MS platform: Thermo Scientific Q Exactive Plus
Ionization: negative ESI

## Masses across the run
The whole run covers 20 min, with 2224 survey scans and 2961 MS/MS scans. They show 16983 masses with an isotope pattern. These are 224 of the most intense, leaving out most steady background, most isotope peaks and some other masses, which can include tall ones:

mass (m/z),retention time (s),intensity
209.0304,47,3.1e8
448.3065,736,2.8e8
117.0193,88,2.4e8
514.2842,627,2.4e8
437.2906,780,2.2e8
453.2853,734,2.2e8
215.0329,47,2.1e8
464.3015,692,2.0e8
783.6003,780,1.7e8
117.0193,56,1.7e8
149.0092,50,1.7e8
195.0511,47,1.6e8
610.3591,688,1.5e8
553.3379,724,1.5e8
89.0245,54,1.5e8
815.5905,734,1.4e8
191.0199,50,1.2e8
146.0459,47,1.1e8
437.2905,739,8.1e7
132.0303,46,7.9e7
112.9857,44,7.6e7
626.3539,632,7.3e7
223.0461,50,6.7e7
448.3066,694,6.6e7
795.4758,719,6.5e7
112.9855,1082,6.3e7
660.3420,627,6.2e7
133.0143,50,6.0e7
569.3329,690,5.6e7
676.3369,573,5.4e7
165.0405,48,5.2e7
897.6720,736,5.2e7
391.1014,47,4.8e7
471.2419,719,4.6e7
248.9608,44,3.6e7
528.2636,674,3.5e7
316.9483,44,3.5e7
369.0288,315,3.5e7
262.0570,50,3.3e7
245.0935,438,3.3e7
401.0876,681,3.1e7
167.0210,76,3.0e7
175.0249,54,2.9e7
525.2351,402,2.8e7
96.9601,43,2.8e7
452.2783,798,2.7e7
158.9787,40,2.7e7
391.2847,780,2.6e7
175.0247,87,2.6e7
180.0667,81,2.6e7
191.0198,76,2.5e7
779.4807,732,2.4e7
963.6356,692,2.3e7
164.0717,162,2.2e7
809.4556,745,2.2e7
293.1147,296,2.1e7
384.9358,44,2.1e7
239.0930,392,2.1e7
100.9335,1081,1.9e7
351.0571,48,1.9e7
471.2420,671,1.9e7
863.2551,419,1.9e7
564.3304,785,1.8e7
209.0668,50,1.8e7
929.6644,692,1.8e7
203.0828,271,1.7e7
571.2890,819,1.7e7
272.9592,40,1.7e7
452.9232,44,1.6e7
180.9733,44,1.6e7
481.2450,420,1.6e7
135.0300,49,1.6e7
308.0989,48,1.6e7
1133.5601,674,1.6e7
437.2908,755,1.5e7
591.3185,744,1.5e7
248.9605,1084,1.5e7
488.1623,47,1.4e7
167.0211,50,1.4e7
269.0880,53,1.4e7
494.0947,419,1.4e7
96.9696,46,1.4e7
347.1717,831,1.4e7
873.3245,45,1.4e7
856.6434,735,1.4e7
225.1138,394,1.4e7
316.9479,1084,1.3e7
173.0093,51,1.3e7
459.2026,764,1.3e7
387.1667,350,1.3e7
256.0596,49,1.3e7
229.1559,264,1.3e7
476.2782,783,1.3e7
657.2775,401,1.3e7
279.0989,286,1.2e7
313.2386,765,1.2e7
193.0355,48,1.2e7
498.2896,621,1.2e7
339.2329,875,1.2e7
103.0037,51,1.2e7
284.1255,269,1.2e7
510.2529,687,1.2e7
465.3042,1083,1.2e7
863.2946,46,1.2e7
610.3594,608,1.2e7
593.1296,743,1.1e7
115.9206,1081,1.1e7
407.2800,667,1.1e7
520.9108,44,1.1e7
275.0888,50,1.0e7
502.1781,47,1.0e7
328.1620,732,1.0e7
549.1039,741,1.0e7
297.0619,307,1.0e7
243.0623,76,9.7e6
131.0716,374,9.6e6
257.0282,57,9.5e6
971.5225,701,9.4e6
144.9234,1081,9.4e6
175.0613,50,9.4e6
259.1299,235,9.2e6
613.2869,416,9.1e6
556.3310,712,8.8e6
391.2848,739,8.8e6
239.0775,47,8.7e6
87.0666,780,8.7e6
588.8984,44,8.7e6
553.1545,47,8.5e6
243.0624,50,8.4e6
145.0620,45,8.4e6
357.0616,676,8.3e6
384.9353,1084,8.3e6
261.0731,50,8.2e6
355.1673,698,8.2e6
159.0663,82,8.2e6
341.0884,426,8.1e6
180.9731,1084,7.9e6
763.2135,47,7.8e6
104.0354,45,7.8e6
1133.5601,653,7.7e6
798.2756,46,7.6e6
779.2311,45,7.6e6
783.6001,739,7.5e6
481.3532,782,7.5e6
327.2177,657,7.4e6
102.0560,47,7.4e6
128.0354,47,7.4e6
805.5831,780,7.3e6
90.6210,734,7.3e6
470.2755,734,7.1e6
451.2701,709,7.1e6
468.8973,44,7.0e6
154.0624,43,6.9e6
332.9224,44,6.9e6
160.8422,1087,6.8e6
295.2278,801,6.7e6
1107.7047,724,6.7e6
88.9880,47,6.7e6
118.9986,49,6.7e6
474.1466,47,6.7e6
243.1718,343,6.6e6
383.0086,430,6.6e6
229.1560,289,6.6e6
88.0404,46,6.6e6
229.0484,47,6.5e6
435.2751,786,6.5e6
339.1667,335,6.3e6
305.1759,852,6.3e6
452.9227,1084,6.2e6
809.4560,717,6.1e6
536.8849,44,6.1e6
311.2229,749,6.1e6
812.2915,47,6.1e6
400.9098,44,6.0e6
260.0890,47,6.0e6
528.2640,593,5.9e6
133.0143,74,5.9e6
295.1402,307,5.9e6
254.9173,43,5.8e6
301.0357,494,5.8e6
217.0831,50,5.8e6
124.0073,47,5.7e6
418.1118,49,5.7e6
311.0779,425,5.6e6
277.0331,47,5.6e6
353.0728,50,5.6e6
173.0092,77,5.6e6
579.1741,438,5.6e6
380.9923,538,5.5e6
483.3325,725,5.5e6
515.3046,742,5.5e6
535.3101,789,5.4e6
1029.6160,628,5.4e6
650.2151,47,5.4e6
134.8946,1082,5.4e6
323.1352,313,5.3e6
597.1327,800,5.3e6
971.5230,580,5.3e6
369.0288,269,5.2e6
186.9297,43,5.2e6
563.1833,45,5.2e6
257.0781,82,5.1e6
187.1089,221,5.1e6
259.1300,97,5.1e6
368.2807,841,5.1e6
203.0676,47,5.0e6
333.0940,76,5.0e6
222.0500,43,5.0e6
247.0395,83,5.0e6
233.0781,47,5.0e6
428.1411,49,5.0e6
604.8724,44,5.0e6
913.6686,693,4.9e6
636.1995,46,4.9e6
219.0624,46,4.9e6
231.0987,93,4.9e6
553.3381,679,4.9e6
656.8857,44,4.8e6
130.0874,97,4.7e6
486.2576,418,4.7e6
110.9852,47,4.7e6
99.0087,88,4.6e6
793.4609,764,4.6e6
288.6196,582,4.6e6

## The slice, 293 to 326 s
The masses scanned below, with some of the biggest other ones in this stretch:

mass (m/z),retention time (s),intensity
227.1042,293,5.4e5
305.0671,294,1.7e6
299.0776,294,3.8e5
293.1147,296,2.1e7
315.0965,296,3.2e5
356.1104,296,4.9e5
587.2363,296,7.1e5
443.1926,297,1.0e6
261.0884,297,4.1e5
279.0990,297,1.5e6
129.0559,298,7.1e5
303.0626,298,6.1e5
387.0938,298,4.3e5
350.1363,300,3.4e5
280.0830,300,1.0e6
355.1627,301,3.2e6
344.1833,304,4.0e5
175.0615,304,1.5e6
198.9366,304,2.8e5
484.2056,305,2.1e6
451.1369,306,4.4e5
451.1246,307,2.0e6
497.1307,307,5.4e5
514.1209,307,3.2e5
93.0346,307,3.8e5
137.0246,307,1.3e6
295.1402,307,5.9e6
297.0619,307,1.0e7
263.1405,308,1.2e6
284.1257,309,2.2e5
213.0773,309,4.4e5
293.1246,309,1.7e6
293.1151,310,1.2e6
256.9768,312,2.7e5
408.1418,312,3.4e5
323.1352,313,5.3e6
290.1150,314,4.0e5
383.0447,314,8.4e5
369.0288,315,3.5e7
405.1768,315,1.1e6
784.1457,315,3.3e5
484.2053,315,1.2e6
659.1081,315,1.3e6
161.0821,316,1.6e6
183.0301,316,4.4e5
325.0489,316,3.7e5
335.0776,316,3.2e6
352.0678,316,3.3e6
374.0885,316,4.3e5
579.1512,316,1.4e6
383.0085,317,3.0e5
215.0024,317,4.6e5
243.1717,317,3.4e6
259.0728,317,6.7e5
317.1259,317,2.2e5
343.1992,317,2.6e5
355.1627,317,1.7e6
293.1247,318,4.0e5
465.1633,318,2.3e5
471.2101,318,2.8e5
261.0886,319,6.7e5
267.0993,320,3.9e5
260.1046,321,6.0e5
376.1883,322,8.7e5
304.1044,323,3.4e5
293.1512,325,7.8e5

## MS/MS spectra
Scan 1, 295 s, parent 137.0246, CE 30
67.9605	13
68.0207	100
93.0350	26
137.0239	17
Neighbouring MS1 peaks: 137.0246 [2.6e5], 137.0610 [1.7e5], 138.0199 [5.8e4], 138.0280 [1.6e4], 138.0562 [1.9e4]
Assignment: Ion C7H5O3-, likely [M-H]- of C7H6O3; structure open. Some main peaks are unassigned, so the spectrum may be mixed.

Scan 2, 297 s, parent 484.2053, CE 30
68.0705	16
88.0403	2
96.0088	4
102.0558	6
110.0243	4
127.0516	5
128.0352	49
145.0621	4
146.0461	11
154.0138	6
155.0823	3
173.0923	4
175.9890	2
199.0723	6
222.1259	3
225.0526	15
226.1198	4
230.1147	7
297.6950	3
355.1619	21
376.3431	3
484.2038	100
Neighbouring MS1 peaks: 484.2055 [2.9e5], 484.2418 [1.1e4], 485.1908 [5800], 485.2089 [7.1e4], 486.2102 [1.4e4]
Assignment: Losses from the precursor: C5H7NO3 to 355.1619. Low-mass fragments fit 155.0823 C7H11N2O2-, 146.0461 C5H8NO4-, 145.0621 C5H9N2O3-, 128.0352 C5H6NO3-, 127.0516 C5H7N2O2-, 110.0243 C5H4NO2-, 102.0558 C4H8NO2-, 96.0088 C4H2NO2-.

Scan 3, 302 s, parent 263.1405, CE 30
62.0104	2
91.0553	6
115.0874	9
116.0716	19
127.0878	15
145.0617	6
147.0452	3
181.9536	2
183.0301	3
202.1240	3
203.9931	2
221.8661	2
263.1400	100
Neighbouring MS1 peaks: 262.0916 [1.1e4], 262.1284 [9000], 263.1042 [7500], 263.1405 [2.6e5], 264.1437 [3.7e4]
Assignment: Ion C14H19N2O3-, likely [M-H]- of C14H20N2O3; structure open. Class: Carboxylic acids and derivatives.
Candidates for C14H20N2O3 [M-H]-, with the chance of each:
  Phenylalanylvaline, CC(C)C(NC(=O)C(N)Cc1ccccc1)C(=O)O (0.12)
  something else (0.88)
Peaks:
  91.0553: C7H7-
  115.0874: C5H11N2O-
  116.0716: C5H10NO2-
  127.0878: C6H11N2O-
  145.0617: C5H9N2O3-
  147.0452: C9H7O2-
  202.1240: C13H16NO-
  263.1400: precursor

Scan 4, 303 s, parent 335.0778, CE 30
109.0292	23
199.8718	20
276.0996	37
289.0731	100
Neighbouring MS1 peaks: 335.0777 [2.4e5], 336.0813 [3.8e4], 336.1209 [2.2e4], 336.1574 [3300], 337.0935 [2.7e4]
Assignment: Composition C16H15O8-; not identified further.

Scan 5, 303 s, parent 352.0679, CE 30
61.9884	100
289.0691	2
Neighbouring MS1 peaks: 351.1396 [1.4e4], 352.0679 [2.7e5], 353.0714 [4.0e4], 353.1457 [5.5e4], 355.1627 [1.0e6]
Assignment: Comes out with scan 4, and together they fit one molecule, C15H14O6, as [M+HCOO]- there and [M+NO3]- here. That would make the ion C15H14NO9-.

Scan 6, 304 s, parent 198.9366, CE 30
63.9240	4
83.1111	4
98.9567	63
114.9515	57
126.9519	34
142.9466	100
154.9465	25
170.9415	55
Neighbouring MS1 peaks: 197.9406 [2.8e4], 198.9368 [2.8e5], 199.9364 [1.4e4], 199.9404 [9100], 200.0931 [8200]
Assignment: Likely inorganic or metal-containing ion.

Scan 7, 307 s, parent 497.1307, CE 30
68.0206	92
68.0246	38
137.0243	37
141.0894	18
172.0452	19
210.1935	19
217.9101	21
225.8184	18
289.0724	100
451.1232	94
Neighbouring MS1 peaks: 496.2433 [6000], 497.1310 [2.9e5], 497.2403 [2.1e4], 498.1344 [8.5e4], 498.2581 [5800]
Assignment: Tentative composition C22H25O13-.
Peaks:
  137.0243: C7H5O3-
  289.0724: C15H13O6-
  451.1232: C21H23O11-

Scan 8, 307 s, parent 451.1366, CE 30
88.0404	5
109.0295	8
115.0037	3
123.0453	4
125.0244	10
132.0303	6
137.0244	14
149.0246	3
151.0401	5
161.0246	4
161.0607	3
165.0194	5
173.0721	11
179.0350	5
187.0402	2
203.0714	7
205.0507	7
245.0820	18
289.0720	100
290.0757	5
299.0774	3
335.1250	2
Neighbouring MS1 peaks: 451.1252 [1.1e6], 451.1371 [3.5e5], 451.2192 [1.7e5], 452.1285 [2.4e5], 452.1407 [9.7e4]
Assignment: Ion C20H23N2O10-, likely [M-H]- of C20H24N2O10; structure open. A better scan would help confirm this. The spectrum may be mixed.
Candidates for C20H24N2O10 [M-H]-, with the chance of each:
  O=C(O)CC(NC(=O)Cc1cn(C2OC(CO)C(O)C(O)C2O)c2ccccc12)C(=O)O (in silico) (0.16)
  something else (0.84)
Peaks:
  88.0404: C3H6NO2-
  109.0295: C6H5O2-
  123.0453: C7H7O2-
  125.0244: C6H5O3-
  132.0303: C4H6NO4-
  137.0244: C7H5O3-
  151.0401: C8H7O3-
  161.0246: C9H5O3-
  165.0194: C8H5O4-
  173.0721: C10H9N2O-
  179.0350: C9H7O4-
  203.0714: C12H11O3-
  205.0507: C11H9O4-
  245.0820: C14H13O4-
  289.0720: C15H13O6-

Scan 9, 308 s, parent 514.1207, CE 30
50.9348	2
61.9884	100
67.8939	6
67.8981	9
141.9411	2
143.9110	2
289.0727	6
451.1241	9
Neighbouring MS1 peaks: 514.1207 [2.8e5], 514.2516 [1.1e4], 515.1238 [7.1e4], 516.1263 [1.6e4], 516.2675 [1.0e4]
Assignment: Appears at about the same time as scan 7, and the two masses fit one molecule, C21H24O11, as [M+HCOO]- there and [M+NO3]- here. From this scan alone: Ranked ion formulas (unconfirmed): C21H24NO14-, score 0.88.

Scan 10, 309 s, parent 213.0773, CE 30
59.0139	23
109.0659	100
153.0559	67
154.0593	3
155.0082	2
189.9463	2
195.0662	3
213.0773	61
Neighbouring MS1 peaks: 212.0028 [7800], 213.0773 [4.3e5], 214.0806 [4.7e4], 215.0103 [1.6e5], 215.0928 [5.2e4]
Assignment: Composition C10H13O5-; not identified further.
Peaks:
  59.0139: C2H3O2-
  109.0659: C7H9O-
  153.0559: C8H9O3-
  213.0773: precursor

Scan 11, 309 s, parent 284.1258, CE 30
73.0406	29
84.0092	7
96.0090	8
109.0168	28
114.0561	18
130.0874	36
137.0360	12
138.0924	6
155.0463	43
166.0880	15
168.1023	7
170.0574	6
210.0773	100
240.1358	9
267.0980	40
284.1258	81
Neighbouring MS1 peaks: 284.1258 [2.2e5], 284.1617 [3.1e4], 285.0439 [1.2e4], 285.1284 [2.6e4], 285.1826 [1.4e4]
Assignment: Tentative composition C12H18N3O5-.
Peaks:
  73.0406: C2H5N2O-
  84.0092: C3H2NO2-
  96.0090: C4H2NO2-
  109.0168: C5H3NO2-•
  114.0561: C5H8NO2-
  130.0874: C6H12NO2-
  137.0360: C6H5N2O2-
  138.0924: C8H12NO-
  155.0463: C6H7N2O3-
  166.0880: C9H12NO2-
  168.1023: C9H14NO2-
  170.0574: C6H8N3O3-
  210.0773: C10H12NO4-
  240.1358: C11H18N3O3-
  267.0980: C12H15N2O5-
  284.1258: precursor

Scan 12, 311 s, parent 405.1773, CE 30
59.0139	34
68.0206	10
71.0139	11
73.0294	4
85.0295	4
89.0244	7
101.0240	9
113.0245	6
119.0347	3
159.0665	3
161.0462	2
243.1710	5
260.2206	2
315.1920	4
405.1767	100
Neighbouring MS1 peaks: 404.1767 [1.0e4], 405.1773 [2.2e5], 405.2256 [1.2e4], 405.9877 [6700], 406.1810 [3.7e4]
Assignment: Ion C18H29O10-, likely [M-H]- of C18H30O10; structure open.
Peaks:
  59.0139: C2H3O2-
  71.0139: C3H3O2-
  73.0294: C3H5O2-
  85.0295: C4H5O2-
  89.0244: C3H5O3-
  101.0240: C4H5O3-
  113.0245: C5H5O3-
  119.0347: C4H7O4-
  159.0665: C7H11O4-
  161.0462: C6H9O5-
  405.1767: precursor

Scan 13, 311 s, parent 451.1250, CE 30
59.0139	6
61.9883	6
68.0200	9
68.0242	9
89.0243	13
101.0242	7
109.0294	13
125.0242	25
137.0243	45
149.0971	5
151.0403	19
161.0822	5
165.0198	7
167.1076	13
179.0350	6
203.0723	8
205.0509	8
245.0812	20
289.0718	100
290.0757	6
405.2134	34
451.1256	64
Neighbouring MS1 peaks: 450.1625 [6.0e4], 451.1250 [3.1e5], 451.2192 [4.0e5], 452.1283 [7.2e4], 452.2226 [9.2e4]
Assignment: Elutes with scan 7, and the two masses fit one molecule, C21H24O11, as [M+HCOO]- there and [M-H]- here. Tentatively Catechin 7-O-glucopyranoside, OCC1OC(Oc2cc(O)c3c(c2)OC(c2ccc(O)c(O)c2)C(O)C3)C(O)C(O)C1O or a related isomer (C21H24O11, [M-H]-). The spectrum may be mixed.
Candidates for C21H24O11 [M-H]-, with the chance of each:
  Catechin 7-O-glucopyranoside, OCC1OC(Oc2cc(O)c3c(c2)OC(c2ccc(O)c(O)c2)C(O)C3)C(O)C(O)C1O (0.35)
  Catechin-5-O-glucoside, OCC1OC(Oc2cc(O)cc3c2CC(O)C(c2ccc(O)c(O)c2)O3)C(O)C(O)C1O (0.13)
  Catechin 4'-O-glucopyranoside, OCC1OC(Oc2ccc(C3Oc4cc(O)cc(O)c4CC3O)cc2O)C(O)C(O)C1O (0.05)
  Catechin 3'-glucoside, OCC1OC(Oc2cc(C3Oc4cc(O)cc(O)c4CC3O)ccc2O)C(O)C(O)C1O (0.04)
  OCC1OC(CO)(OC2Cc3c(O)cc(O)cc3OC2c2ccc(O)c(O)c2)C(O)C1O (0.03)
  something else (0.40)
Peaks:
  59.0139: C2H3O2-
  89.0243: C3H5O3-
  101.0242: C4H5O3-
  109.0294: C6H5O2-
  125.0242: C6H5O3-
  137.0243: C7H5O3-
  149.0971: C10H13O-
  151.0403: C8H7O3-
  161.0822: C7H13O4-
  165.0198: C8H5O4-
  167.1076: C10H15O2-
  179.0350: C9H7O4-
  203.0723: C12H11O3-
  205.0509: C11H9O4-
  245.0812: C14H13O4-
  289.0718: C15H13O6-
  451.1256: precursor

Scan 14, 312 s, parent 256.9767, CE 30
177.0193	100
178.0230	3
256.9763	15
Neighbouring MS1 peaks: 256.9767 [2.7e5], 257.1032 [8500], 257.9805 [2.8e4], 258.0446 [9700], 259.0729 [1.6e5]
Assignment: Ion C9H5O7S-, likely [M-H]- of C9H6O7S; structure open.
Candidates for C9H6O7S [M-H]-, with the chance of each:
  (7-hydroxy-2-oxochromen-6-yl) hydrogen sulfate, O=c1ccc2cc(OS(=O)(=O)O)c(O)cc2o1 (0.16)
  something else (0.84)
Peaks:
  177.0193: C9H5O4-
  256.9763: precursor

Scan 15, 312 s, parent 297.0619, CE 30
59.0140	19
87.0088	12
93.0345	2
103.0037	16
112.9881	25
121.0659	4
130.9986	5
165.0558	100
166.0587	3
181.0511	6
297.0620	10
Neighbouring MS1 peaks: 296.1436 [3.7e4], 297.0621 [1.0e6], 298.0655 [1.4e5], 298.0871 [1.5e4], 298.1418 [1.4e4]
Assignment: Ion C13H13O8-, likely [M-H]- of C13H14O8; structure open.
Candidates for C13H14O8 [M-H]-, with the chance of each:
  O=C(CCc1ccc(O)cc1)OC(C(=O)O)C(O)C(=O)O (in silico) (0.12)
  something else (0.88)
Peaks:
  59.0140: C2H3O2-
  87.0088: C3H3O3-
  103.0037: C3H3O4-
  112.9881: C4HO4-
  130.9986: C4H3O5-
  165.0558: C9H9O3-
  181.0511: C9H9O4-
  297.0620: precursor

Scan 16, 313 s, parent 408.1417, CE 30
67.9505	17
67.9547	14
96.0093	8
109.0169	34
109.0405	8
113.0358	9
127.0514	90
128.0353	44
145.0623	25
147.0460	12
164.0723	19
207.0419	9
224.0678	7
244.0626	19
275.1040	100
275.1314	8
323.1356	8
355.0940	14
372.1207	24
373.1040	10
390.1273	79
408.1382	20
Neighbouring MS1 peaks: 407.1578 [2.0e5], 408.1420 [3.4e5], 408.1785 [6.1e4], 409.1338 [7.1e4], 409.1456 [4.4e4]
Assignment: Ion C18H22N3O8-, likely [M-H]- of C18H23N3O8; structure open.
Candidates for C18H23N3O8 [M-H]-, with the chance of each:
  Asp-Glu-Phe, NC(CC(=O)O)C(=O)NC(CCC(=O)O)C(=O)NC(Cc1ccccc1)C(=O)O (0.49)
  something else (0.51)
Peaks:
  96.0093: C4H2NO2-
  109.0169: C5H3NO2-•
  109.0405: C5H5N2O-
  113.0358: C4H5N2O2-
  127.0514: C5H7N2O2-
  128.0353: C5H6NO3-
  145.0623: C5H9N2O3-
  147.0460: C9H7O2-
  164.0723: C9H10NO2-
  207.0419: C9H7N2O4-
  224.0678: C9H10N3O4-
  275.1040: C14H15N2O4-
  355.0940: C18H15N2O6-
  372.1207: C18H18N3O6-
  373.1040: C18H17N2O7-
  408.1382: precursor

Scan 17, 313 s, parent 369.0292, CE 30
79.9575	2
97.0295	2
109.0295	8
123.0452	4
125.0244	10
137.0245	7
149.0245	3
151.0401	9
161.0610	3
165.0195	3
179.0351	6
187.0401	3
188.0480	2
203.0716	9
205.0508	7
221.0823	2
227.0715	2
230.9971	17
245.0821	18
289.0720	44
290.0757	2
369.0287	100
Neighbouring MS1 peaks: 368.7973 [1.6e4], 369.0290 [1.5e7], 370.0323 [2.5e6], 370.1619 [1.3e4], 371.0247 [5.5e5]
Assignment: Composition C15H13O9S-; not identified further.
Peaks:
  97.0295: C5H5O2-
  109.0295: C6H5O2-
  123.0452: C7H7O2-
  125.0244: C6H5O3-
  137.0245: C7H5O3-
  149.0245: C8H5O3-
  151.0401: C8H7O3-
  161.0610: C10H9O2-
  165.0195: C8H5O4-
  179.0351: C9H7O4-
  187.0401: C11H7O3-
  203.0716: C12H11O3-
  205.0508: C11H9O4-
  221.0823: C12H13O4-
  227.0715: C14H11O3-
  230.9971: C8H7O6S-
  245.0821: C14H13O4-
  289.0720: C15H13O6-
  369.0287: precursor

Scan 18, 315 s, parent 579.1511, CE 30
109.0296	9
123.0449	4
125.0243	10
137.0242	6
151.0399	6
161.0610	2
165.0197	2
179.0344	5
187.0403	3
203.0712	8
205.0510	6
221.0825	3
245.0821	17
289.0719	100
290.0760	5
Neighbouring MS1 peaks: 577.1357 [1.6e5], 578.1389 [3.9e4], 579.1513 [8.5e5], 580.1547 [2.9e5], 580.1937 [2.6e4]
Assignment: This mass peaks at the same time as that of scan 4, and the two masses fit one molecule, C15H14O6, as [M+HCOO]- there and [2M-H]- here. So this ion is probably C30H27O12-.
Peaks:
  109.0296: C6H5O2-
  123.0449: C7H7O2-
  125.0243: C6H5O3-
  137.0242: C7H5O3-
  151.0399: C8H7O3-
  179.0344: C9H7O4-
  203.0712: C12H11O3-
  205.0510: C11H9O4-
  245.0821: C14H13O4-
  289.0719: C15H13O6-

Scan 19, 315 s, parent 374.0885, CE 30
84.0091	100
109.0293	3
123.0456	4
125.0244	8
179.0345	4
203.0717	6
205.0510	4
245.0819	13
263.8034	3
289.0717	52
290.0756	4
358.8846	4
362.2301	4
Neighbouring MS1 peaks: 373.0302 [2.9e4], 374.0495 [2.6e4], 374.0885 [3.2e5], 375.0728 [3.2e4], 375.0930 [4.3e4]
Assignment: Tentative composition C18H16NO8-.
Peaks:
  84.0091: C3H2NO2-
  123.0456: C7H7O2-
  125.0244: C6H5O3-
  179.0345: C9H7O4-
  203.0717: C12H11O3-
  245.0819: C14H13O4-
  289.0717: C15H13O6-

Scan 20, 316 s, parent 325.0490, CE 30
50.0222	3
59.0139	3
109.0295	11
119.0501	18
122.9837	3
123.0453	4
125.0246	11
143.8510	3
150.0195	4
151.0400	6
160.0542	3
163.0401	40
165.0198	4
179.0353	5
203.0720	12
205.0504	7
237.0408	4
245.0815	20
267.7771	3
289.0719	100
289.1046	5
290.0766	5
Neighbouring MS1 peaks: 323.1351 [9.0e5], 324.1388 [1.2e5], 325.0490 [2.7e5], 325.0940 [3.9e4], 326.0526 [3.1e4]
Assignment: This mass peaks at the same time as that of scan 4, and the two masses fit one molecule, C15H14O6, as [M+HCOO]- there and [M+Cl]- here. So this ion is probably C15H14ClO6-.
Candidates for C15H14O6 [M+Cl]-, with the chance of each:
  epicatechin, Oc1cc(O)c2c(c1)OC(c1ccc(O)c(O)c1)C(O)C2 (0.09)
  Oc1cc(O)c(CC2OC2c2ccc(O)c(O)c2)c(O)c1 (0.05)
  something else (0.86)
Peaks:
  109.0295: C6H5O2-
  119.0501: C8H7O-
  125.0246: C6H5O3-
  151.0400: C8H7O3-
  163.0401: C9H7O3-
  179.0353: C9H7O4-
  203.0720: C12H11O3-
  205.0504: C11H9O4-
  237.0408: C11H9O6-
  245.0815: C14H13O4-
  289.0719: C15H13O6-

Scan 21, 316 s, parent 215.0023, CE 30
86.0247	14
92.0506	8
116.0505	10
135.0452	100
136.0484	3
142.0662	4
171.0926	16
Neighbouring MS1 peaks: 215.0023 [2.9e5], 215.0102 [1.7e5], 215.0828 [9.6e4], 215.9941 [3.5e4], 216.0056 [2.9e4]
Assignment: Tentative composition C8H7O5S-. The spectrum may be mixed.
Candidates for C8H8O5S [M-H]-, with the chance of each:
  4-acetylphenyl hydrogen sulfate, CC(=O)c1ccc(OS(=O)(=O)O)cc1 (0.08)
  3-acetylphenol sulfate, CC(=O)c1cccc(OS(=O)(=O)O)c1 (0.04)
  something else (0.88)
Peaks:
  135.0452: C8H7O2-

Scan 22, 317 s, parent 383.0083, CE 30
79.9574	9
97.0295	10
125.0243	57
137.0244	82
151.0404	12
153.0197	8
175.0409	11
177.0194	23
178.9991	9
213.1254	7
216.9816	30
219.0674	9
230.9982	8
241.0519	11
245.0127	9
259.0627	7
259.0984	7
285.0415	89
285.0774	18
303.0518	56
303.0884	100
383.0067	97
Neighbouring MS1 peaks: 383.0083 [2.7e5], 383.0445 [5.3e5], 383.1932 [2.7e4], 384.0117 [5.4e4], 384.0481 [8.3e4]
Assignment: Losses from the precursor: SO3 to 303.0518. Low-mass fragments fit 125.0243 C6H5O3-, 97.0295 C5H5O2-. The spectrum may be mixed.

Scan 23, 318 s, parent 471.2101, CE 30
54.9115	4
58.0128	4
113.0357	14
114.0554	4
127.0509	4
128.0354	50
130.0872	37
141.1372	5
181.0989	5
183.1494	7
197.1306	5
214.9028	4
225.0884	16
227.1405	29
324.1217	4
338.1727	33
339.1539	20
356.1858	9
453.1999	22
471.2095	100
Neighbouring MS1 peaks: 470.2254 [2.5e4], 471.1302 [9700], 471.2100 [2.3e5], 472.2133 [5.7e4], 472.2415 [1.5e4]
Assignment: Losses from the precursor: H2O to 453.1999. Ranked ion formulas (unconfirmed): C20H31N4O9-, score 0.51. If right, neutral C20H32N4O9, [M-H]-. If C20H31N4O9-: assigned product ions: 453.1999 C20H29N4O8-, 338.1727 C16H24N3O5-, 227.1405 C11H19N2O3-, 225.0884 C10H13N2O4-, 183.1494 C10H19N2O-, 181.0989 C9H13N2O2-, 130.0872 C6H12NO2-, 128.0354 C5H6NO3-, 127.0509 C5H7N2O2-, 114.0554 C5H8NO2-, 113.0357 C4H5N2O2-.

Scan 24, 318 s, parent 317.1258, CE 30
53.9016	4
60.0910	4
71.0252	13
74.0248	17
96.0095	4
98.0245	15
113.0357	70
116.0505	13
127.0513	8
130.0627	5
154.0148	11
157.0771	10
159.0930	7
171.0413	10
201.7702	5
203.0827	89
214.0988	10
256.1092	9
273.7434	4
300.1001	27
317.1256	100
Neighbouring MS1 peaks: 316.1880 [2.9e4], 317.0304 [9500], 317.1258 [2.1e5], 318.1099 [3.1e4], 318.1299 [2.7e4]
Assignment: Composition C15H17N4O4-; not identified further.
Peaks:
  71.0252: C2H3N2O-
  74.0248: C2H4NO2-
  96.0095: C4H2NO2-
  98.0245: C4H4NO2-
  113.0357: C4H5N2O2-
  116.0505: C8H6N-
  127.0513: C5H7N2O2-
  130.0627: C4H8N3O2-
  154.0148: C6H4NO4-
  157.0771: C10H9N2-
  159.0930: C10H11N2-
  171.0413: C6H7N2O4-
  203.0827: C11H11N2O2-
  214.0988: C12H12N3O-
  256.1092: C14H14N3O2-
  300.1001: C15H14N3O4-
  317.1256: precursor

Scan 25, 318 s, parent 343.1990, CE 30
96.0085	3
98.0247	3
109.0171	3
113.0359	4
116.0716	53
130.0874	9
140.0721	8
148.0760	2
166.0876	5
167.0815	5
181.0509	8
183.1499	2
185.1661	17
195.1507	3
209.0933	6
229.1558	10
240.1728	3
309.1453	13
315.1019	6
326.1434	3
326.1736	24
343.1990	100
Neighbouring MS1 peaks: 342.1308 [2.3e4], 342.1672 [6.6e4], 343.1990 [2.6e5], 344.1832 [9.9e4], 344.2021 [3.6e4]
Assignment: Ion C15H27N4O5-, likely [M-H]- of C15H28N4O5; structure open.
Peaks:
  96.0085: C4H2NO2-
  98.0247: C4H4NO2-
  113.0359: C4H5N2O2-
  116.0716: C5H10NO2-
  130.0874: C6H12NO2-
  140.0721: C7H10NO2-
  148.0760: C9H10NO-
  166.0876: C9H12NO2-
  183.1499: C10H19N2O-
  185.1661: C10H21N2O-
  195.1507: C11H19N2O-
  209.0933: C10H13N2O3-
  229.1558: C11H21N2O3-
  343.1990: precursor

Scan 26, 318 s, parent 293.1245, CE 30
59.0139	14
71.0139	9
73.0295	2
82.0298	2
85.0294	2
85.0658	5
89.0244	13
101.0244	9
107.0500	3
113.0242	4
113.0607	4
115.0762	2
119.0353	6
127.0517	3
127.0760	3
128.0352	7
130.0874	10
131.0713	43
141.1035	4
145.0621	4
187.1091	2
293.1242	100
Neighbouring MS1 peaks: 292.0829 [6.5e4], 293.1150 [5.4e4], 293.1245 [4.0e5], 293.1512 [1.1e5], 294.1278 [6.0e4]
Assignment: Ion C12H21O8-, likely [M-H]- of C12H22O8; structure open.
Peaks:
  59.0139: C2H3O2-
  71.0139: C3H3O2-
  73.0295: C3H5O2-
  85.0294: C4H5O2-
  85.0658: C5H9O-
  89.0244: C3H5O3-
  101.0244: C4H5O3-
  107.0500: C7H7O-
  113.0242: C5H5O3-
  113.0607: C6H9O2-
  115.0762: C6H11O2-
  119.0353: C4H7O4-
  127.0760: C7H11O2-
  131.0713: C6H11O3-
  293.1242: precursor

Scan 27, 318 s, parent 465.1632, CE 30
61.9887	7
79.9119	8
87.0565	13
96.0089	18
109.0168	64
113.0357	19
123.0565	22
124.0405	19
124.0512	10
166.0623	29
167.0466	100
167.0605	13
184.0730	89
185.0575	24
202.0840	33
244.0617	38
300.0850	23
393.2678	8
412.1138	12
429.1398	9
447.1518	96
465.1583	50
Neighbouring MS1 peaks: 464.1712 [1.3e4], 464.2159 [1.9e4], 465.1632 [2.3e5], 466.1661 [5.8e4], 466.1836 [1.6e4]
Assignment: Tentative composition C20H25N4O9-.
Peaks:
  87.0565: C3H7N2O-
  96.0089: C4H2NO2-
  109.0168: C5H3NO2-•
  113.0357: C4H5N2O2-
  123.0565: C6H7N2O-
  124.0405: C6H6NO2-
  124.0512: C5H6N3O-
  166.0623: C7H8N3O2-
  167.0466: C7H7N2O3-
  167.0605: C11H7N2-
  184.0730: C7H10N3O3-
  185.0575: C7H9N2O4-
  202.0840: C7H12N3O4-
  244.0617: C13H10NO4-
  300.0850: C13H16O8-•
  412.1138: C20H18N3O7-
  429.1398: C20H21N4O7-
  447.1518: C20H23N4O8-
  465.1583: precursor

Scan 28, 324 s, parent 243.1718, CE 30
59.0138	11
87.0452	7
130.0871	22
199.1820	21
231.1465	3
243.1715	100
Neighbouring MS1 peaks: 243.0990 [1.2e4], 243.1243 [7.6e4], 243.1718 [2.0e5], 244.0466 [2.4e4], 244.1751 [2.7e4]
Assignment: Ion C12H23N2O3-, likely [M-H]- of C12H24N2O3; structure open.
Peaks:
  59.0138: C2H3O2-
  87.0452: C4H7O2-
  130.0871: C6H12NO2-
  199.1820: C11H23N2O-
  243.1715: precursor

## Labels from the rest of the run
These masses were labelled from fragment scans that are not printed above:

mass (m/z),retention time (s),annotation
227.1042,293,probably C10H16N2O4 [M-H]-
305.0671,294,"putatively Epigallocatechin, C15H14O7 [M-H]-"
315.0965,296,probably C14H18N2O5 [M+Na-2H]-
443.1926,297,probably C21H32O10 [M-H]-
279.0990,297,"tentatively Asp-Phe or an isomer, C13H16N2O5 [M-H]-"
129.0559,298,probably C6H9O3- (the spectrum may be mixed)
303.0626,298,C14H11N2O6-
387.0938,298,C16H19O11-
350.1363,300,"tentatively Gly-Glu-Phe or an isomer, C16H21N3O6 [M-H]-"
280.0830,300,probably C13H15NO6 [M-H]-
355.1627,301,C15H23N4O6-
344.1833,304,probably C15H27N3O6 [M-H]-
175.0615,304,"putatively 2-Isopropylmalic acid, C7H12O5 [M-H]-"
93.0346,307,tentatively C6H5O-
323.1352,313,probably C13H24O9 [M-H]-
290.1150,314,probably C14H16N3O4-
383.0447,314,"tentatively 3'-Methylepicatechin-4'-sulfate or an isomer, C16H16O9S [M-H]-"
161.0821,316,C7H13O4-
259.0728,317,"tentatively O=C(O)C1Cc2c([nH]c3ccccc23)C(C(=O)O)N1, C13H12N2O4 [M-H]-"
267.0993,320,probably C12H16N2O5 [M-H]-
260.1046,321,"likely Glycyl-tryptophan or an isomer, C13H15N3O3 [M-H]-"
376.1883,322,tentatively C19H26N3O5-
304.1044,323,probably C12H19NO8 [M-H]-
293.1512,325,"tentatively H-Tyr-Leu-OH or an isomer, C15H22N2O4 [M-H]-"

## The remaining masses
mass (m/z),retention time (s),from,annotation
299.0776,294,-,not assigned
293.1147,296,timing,probably [M-H]- of the molecule that gives 315.0965 (C14H18N2O5)
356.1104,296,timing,probably [M+NO3]- of the molecule that gives 315.0965 (C14H18N2O5)
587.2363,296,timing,probably [2M-H]- of the molecule that gives 315.0965 (C14H18N2O5)
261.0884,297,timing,probably [M-H-H2O]- of the molecule that gives 279.0990 (tentatively Asp-Phe or an isomer)
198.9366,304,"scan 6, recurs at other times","probably an inorganic or metal-containing ion (perhaps background, or a peak's tail)"
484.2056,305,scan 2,not assigned
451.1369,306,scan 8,probably C20H24N2O10 [M-H]- (the spectrum may be mixed)
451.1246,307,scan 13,"tentatively Catechin 7-O-glucopyranoside or an isomer, C21H24O11 [M-H]- (the spectrum may be mixed)"
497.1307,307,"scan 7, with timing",probably [M+HCOO]- of the molecule that gives 451.1246 (tentatively Catechin 7-O-glucopyranoside or an isomer)
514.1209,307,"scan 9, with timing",probably [M+NO3]- of the molecule that gives 451.1246 (tentatively Catechin 7-O-glucopyranoside or an isomer)
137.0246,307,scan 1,probably C7H6O3 [M-H]- (the spectrum may be mixed)
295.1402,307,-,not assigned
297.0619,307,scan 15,probably C13H14O8 [M-H]-
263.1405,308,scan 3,probably C14H20N2O3 [M-H]-
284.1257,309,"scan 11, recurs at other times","tentatively C12H18N3O5- (perhaps background, or a peak's tail)"
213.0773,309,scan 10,C10H13O5-
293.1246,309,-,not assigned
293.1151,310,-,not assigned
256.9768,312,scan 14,probably C9H6O7S [M-H]-
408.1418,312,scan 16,probably C18H23N3O8 [M-H]-
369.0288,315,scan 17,C15H13O9S-
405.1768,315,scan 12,probably C18H30O10 [M-H]-
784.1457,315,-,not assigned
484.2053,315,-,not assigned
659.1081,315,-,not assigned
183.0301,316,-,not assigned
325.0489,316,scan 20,probably C15H14O6 [M+Cl]-
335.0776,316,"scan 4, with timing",probably [M+HCOO]- of the molecule that gives 325.0489 (C15H14O6)
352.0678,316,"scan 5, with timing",probably [M+NO3]- of the molecule that gives 325.0489 (C15H14O6)
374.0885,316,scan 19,tentatively C18H16NO8-
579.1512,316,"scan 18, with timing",probably [2M-H]- of the molecule that gives 325.0489 (C15H14O6)
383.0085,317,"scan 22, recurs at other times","not assigned (perhaps background, or a peak's tail)"
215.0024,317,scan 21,tentatively C8H7O5S- (the spectrum may be mixed)
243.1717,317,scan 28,probably C12H24N2O3 [M-H]-
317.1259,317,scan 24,C15H17N4O4-
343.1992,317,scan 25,probably C15H28N4O5 [M-H]-
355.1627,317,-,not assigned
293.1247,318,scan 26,probably C12H22O8 [M-H]-
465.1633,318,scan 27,tentatively C20H25N4O9-
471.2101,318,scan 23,not assigned
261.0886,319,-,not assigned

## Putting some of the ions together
- At 296 s, 4 masses probably come from one molecule, C14H18N2O5: 315.0965 [M+Na-2H]-, 293.1147 [M-H]-, 356.1104 [M+NO3]- and 587.2363 [2M-H]-.
- At 297 s, 2 masses probably come from one molecule, tentatively Asp-Phe or an isomer (C13H16N2O5): 279.0990 [M-H]- and 261.0884 [M-H-H2O]-.
- At 307 s, 3 masses probably come from one molecule, tentatively Catechin 7-O-glucopyranoside or an isomer (C21H24O11): 451.1246 [M-H]-, 497.1307 [M+HCOO]- and 514.1209 [M+NO3]-.
- At 316 s, 4 masses probably come from one molecule, C15H14O6: 325.0489 [M+Cl]-, 335.0776 [M+HCOO]-, 352.0678 [M+NO3]- and 579.1512 [2M-H]-.